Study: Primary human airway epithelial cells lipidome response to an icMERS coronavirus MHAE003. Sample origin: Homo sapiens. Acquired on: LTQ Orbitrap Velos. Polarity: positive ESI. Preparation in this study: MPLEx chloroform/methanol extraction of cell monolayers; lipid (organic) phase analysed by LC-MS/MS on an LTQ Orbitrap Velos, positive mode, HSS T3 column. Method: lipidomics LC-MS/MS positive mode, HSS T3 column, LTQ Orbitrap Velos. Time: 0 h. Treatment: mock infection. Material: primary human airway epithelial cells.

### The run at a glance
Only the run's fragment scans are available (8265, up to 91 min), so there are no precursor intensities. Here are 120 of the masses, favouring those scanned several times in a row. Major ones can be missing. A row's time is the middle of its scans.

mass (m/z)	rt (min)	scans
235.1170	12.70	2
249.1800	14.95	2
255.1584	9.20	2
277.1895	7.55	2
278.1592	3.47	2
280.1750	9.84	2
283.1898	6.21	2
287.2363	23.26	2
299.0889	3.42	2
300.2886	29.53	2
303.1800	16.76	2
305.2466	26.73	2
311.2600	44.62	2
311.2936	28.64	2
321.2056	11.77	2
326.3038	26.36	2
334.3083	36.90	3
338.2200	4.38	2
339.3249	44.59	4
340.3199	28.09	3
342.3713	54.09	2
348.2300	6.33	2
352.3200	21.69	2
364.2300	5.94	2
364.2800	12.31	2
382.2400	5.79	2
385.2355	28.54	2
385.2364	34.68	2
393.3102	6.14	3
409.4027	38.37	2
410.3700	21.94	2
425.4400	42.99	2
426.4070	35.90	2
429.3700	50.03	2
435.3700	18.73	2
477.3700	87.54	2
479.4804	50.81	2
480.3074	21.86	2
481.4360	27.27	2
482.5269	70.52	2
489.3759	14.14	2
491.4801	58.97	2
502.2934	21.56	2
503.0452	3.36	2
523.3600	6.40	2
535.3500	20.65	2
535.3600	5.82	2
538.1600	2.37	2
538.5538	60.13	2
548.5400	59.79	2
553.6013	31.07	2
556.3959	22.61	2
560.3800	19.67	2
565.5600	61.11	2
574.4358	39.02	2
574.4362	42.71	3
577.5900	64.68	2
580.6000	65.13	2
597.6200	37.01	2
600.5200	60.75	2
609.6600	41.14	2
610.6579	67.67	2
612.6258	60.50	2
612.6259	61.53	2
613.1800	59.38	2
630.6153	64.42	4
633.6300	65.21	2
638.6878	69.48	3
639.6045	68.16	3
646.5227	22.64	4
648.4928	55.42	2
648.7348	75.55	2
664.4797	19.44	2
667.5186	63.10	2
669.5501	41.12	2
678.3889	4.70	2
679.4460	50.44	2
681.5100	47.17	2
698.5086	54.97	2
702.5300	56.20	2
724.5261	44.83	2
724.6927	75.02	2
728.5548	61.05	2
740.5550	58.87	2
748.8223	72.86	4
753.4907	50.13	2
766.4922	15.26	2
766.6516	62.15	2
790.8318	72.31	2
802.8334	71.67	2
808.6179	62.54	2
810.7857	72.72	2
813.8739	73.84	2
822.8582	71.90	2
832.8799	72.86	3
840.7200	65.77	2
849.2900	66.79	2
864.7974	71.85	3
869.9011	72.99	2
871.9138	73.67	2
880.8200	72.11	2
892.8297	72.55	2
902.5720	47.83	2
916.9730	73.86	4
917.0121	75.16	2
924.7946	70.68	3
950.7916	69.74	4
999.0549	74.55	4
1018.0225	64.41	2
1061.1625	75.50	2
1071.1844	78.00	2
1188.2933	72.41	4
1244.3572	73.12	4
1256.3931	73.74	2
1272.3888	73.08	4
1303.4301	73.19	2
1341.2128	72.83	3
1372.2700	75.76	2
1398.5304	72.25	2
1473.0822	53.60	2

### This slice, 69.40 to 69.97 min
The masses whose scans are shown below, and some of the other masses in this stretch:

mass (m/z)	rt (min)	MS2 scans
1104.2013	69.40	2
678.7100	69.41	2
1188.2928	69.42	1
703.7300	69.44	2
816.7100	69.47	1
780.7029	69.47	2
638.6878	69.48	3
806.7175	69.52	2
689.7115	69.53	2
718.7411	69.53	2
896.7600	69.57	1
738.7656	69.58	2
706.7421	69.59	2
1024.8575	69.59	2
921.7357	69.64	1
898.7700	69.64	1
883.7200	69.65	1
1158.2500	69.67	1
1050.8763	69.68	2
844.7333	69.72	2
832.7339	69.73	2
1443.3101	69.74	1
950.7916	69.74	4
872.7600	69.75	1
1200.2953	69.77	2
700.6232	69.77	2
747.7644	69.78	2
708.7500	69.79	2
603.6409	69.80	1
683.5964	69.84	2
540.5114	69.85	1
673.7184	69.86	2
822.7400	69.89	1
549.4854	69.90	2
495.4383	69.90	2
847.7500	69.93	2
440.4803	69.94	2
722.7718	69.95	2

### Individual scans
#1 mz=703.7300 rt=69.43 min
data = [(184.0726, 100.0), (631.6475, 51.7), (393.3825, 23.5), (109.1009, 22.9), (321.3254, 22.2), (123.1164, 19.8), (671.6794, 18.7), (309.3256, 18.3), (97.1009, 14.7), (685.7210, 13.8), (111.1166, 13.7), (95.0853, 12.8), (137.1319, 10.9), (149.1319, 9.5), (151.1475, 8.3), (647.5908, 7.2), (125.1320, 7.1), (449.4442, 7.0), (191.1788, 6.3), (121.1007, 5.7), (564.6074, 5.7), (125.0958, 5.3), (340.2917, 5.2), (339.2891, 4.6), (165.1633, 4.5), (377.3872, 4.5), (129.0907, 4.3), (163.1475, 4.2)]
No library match. No confident formula. Losses from the precursor: H2O to 685.7210. By mass alone: 151.1475 C11H19+, 149.1319 C11H17+, 137.1319 C10H17+, 125.1320 C9H17+, 123.1164 C9H15+, 121.1007 C9H13+, 111.1166 C8H15+, 109.1009 C8H13+, 97.1009 C7H13+, 95.0853 C7H11+.

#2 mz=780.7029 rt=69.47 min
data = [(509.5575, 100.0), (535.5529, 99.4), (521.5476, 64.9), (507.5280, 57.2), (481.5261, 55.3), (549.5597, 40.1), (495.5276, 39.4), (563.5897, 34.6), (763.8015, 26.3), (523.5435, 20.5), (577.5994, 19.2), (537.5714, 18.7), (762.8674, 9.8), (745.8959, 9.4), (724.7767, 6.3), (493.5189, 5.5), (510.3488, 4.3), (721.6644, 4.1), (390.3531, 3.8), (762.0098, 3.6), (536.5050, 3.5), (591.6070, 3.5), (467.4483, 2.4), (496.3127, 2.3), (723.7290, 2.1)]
The ion is C48H94NO6+. A better scan would help confirm this.

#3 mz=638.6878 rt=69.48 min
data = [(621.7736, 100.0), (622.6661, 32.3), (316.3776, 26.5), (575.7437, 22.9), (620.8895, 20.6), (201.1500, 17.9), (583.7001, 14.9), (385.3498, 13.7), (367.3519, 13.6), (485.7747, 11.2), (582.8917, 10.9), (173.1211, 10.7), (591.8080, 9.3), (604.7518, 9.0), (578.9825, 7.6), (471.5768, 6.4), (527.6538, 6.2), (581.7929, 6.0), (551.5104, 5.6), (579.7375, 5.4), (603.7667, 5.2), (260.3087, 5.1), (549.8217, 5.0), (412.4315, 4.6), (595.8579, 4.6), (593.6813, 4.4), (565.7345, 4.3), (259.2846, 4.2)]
Likely inorganic or metal-containing ion. Estimated probability 0.65.

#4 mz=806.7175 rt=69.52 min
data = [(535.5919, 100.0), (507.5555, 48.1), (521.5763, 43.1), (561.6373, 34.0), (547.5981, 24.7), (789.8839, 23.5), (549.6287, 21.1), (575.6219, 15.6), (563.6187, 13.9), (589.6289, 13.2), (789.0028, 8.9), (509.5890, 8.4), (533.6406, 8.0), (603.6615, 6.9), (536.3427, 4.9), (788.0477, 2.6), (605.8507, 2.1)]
The ion is C50H96NO6+. A better scan would help confirm this.

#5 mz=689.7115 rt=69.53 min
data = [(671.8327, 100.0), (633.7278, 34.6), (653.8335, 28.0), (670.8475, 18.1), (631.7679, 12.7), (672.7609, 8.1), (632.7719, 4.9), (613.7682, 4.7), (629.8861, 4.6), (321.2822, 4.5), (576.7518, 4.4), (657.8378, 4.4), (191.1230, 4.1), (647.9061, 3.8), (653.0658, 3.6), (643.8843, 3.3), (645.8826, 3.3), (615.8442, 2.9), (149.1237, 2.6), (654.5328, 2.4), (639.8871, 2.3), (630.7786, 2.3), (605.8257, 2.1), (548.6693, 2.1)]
Likely inorganic or metal-containing ion. Estimated probability 0.65.

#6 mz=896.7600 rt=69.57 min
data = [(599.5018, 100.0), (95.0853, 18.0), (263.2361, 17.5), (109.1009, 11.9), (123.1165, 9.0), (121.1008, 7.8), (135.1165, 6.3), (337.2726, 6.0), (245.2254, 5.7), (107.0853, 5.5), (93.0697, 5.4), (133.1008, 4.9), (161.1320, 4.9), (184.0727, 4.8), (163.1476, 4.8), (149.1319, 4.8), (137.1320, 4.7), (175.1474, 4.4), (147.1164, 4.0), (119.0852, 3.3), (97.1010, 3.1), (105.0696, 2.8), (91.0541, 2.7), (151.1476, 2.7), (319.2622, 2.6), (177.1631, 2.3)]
Ion formula probably C57H102NO6+.
Fragment ions:
- 93.0697: C7H9+
- 95.0853: C7H11+
- 107.0853: C8H11+
- 109.1009: C8H13+
- 121.1008: C9H13+
- 123.1165: C9H15+
- 133.1008: C10H13+
- 135.1165: C10H15+
- 137.1320: C10H17+
- 147.1164: C11H15+
- 149.1319: C11H17+
- 161.1320: C12H17+
- 163.1476: C12H19+
- 175.1474: C13H19+
- 245.2254: C18H29+
- 263.2361: C18H31O+
- 337.2726: C21H37O3+
- 599.5018: C39H67O4+

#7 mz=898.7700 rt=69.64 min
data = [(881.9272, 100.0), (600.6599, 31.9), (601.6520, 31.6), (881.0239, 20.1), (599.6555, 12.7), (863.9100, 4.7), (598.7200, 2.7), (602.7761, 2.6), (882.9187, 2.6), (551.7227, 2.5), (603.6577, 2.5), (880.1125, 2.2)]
Ion formula probably C57H102NO6+. The selected precursor is its M+2 isotope peak.

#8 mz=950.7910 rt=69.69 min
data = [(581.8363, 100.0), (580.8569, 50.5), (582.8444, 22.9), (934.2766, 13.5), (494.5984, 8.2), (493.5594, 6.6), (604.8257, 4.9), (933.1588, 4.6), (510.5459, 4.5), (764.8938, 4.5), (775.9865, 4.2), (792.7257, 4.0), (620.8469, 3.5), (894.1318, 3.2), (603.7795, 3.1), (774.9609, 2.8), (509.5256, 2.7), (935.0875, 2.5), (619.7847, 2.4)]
Ion formula probably C57H108NO9+. A better scan would help confirm this. Much of the strong signal is not assigned to this ion.

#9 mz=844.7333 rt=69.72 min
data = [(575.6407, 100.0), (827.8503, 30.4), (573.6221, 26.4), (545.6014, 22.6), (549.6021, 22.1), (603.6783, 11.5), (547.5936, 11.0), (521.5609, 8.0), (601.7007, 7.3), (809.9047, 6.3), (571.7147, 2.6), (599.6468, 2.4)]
Ion formula probably C53H98NO6+.

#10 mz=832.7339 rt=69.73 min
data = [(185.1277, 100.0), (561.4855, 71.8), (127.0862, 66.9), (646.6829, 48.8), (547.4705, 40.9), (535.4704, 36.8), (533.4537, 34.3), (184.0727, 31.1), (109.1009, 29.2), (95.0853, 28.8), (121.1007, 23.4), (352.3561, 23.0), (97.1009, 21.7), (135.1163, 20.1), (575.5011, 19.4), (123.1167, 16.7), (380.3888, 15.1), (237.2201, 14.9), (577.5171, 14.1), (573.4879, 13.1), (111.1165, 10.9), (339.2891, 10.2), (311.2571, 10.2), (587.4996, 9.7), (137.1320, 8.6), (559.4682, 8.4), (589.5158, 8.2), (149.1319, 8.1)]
Level 4: C52H98NO6+.
Fragment ions:
- 95.0853: C7H11+
- 97.1009: C7H13+
- 109.1009: C8H13+
- 111.1165: C8H15+
- 121.1007: C9H13+
- 123.1167: C9H15+
- 135.1163: C10H15+
- 137.1320: C10H17+
- 149.1319: C11H17+
- 237.2201: C16H29O+
- 311.2571: C19H35O3+
- 339.2891: C21H39O3+
- 352.3561: C23H46NO+
- 380.3888: C25H50NO+
- 533.4537: C34H61O4+
- 535.4704: C34H63O4+
- 547.4705: C35H63O4+
- 559.4682: C36H63O4+
- 561.4855: C36H65O4+
- 573.4879: C37H65O4+
- 575.5011: C37H67O4+
- 577.5171: C37H69O4+
- 587.4996: C38H67O4+
- 589.5158: C38H69O4+
- 646.6829: C44H88NO+

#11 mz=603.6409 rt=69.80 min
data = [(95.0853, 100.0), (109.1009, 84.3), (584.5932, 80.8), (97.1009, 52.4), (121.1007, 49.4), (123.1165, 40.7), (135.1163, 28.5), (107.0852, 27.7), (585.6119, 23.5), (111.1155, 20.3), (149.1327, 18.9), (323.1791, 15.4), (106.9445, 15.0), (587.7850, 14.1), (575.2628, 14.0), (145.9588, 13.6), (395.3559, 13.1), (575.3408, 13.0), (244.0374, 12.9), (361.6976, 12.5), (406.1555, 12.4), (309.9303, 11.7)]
Ion formula probably C42H83O+. Estimated probability 0.79.
Possible structures for C42H82O [M+H]+ (probability):
- dotetraconta-9,19-dien-18-ol, CCCCCCCCC=CCCCCCCCC(O)C=CCCCCCCCCCCCCCCCCCCCCCC: 12%
- dotetraconta-6,9-dien-20-ol, CCCCCC=CCC=CCCCCCCCCCC(O)CCCCCCCCCCCCCCCCCCCCCC: 10%
- dotetracont-33-en-21-one, CCCCCCCCC=CCCCCCCCCCCCC(=O)CCCCCCCCCCCCCCCCCCCC: 6%
- not listed: 72%
Fragment ions:
- 95.0853: C7H11+
- 97.1009: C7H13+
- 107.0852: C8H11+
- 109.1009: C8H13+
- 121.1007: C9H13+
- 123.1165: C9H15+
- 135.1163: C10H15+
- 149.1327: C11H17+

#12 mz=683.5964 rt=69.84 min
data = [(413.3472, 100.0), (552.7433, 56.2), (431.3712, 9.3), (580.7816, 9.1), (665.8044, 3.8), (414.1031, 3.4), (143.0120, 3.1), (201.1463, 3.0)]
Ion formula probably C42H83O4S+. A better scan would help confirm this.

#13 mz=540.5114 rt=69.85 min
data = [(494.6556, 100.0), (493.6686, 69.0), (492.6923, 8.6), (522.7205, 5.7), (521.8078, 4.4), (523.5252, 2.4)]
Likely inorganic or metal-containing ion. Estimated probability 0.65.

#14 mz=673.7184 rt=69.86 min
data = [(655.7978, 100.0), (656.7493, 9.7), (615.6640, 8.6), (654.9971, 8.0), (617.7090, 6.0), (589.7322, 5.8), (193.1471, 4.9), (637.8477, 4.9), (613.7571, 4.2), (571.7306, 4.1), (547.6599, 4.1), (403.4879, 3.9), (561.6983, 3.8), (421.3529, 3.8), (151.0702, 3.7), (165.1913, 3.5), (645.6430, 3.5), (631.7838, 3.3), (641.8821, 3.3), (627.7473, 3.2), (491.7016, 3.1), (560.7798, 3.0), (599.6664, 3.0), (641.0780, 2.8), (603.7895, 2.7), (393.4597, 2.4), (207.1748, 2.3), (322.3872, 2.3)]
Likely inorganic or metal-containing ion. Estimated probability 0.65.

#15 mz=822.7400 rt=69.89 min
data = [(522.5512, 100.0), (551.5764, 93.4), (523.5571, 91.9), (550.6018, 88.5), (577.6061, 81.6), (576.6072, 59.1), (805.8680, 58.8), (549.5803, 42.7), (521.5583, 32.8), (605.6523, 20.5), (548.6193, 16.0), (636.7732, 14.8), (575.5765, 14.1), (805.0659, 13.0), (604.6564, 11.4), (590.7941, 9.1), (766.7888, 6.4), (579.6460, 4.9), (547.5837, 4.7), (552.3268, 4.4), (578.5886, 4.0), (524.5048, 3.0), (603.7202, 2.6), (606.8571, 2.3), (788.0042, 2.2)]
Ion formula probably C51H98NO6+. The selected precursor is its M+2 isotope peak.

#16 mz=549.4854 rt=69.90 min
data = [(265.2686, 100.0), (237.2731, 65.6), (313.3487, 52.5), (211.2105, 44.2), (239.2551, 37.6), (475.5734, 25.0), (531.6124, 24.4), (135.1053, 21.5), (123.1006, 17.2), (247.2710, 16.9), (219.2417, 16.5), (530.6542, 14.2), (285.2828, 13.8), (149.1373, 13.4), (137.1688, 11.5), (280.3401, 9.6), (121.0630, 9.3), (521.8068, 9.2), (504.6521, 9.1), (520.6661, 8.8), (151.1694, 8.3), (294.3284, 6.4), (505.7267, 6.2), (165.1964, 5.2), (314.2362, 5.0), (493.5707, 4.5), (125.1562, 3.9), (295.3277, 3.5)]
Ion formula probably C35H65O4+.

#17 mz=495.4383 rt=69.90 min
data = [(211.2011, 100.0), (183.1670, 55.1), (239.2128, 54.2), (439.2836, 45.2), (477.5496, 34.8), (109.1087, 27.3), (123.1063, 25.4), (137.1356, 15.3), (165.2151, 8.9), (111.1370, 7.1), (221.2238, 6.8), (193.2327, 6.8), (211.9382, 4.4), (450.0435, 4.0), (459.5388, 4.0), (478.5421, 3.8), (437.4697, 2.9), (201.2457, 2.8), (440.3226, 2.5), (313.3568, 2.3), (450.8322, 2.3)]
The ion is C31H59O4+. A better scan would help confirm this.

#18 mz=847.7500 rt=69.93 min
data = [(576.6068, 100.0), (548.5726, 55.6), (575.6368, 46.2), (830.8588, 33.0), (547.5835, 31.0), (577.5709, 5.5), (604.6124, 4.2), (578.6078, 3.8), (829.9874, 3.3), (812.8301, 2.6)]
Ion formula probably C53H100NO6+. The selected precursor is its M+1 isotope peak. Estimated probability 0.71.

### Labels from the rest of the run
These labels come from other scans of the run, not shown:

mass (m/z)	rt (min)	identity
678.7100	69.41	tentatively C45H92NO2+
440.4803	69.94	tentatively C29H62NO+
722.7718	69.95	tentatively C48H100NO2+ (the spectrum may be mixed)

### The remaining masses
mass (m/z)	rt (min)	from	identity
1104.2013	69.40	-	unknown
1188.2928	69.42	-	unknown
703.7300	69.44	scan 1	unknown
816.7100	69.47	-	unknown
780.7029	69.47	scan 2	probably C48H94NO6+
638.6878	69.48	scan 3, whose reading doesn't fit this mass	unknown
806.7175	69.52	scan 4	probably C50H96NO6+
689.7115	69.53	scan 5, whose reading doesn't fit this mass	unknown
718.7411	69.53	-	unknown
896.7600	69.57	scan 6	tentatively C57H102NO6+
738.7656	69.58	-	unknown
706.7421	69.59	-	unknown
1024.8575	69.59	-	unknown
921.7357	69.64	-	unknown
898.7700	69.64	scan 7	perhaps an isotope peak of C57H102NO6+
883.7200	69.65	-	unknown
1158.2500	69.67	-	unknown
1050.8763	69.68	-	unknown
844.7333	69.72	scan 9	tentatively C53H98NO6+
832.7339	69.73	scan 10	C52H98NO6+
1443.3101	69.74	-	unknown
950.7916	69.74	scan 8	tentatively C57H108NO9+ (the spectrum may be mixed)
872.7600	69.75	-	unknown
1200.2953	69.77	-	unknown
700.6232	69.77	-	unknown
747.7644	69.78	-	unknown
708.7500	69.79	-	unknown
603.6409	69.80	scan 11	tentatively C42H83O+
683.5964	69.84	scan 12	tentatively C42H83O4S+
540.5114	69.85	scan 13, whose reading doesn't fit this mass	unknown
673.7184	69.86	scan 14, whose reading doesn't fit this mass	unknown
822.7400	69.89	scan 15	perhaps an isotope peak of C51H98NO6+
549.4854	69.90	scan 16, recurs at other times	tentatively C35H65O4+ (perhaps background, or a peak's tail)
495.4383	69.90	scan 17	probably C31H59O4+
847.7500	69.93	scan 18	perhaps an isotope peak of C53H100NO6+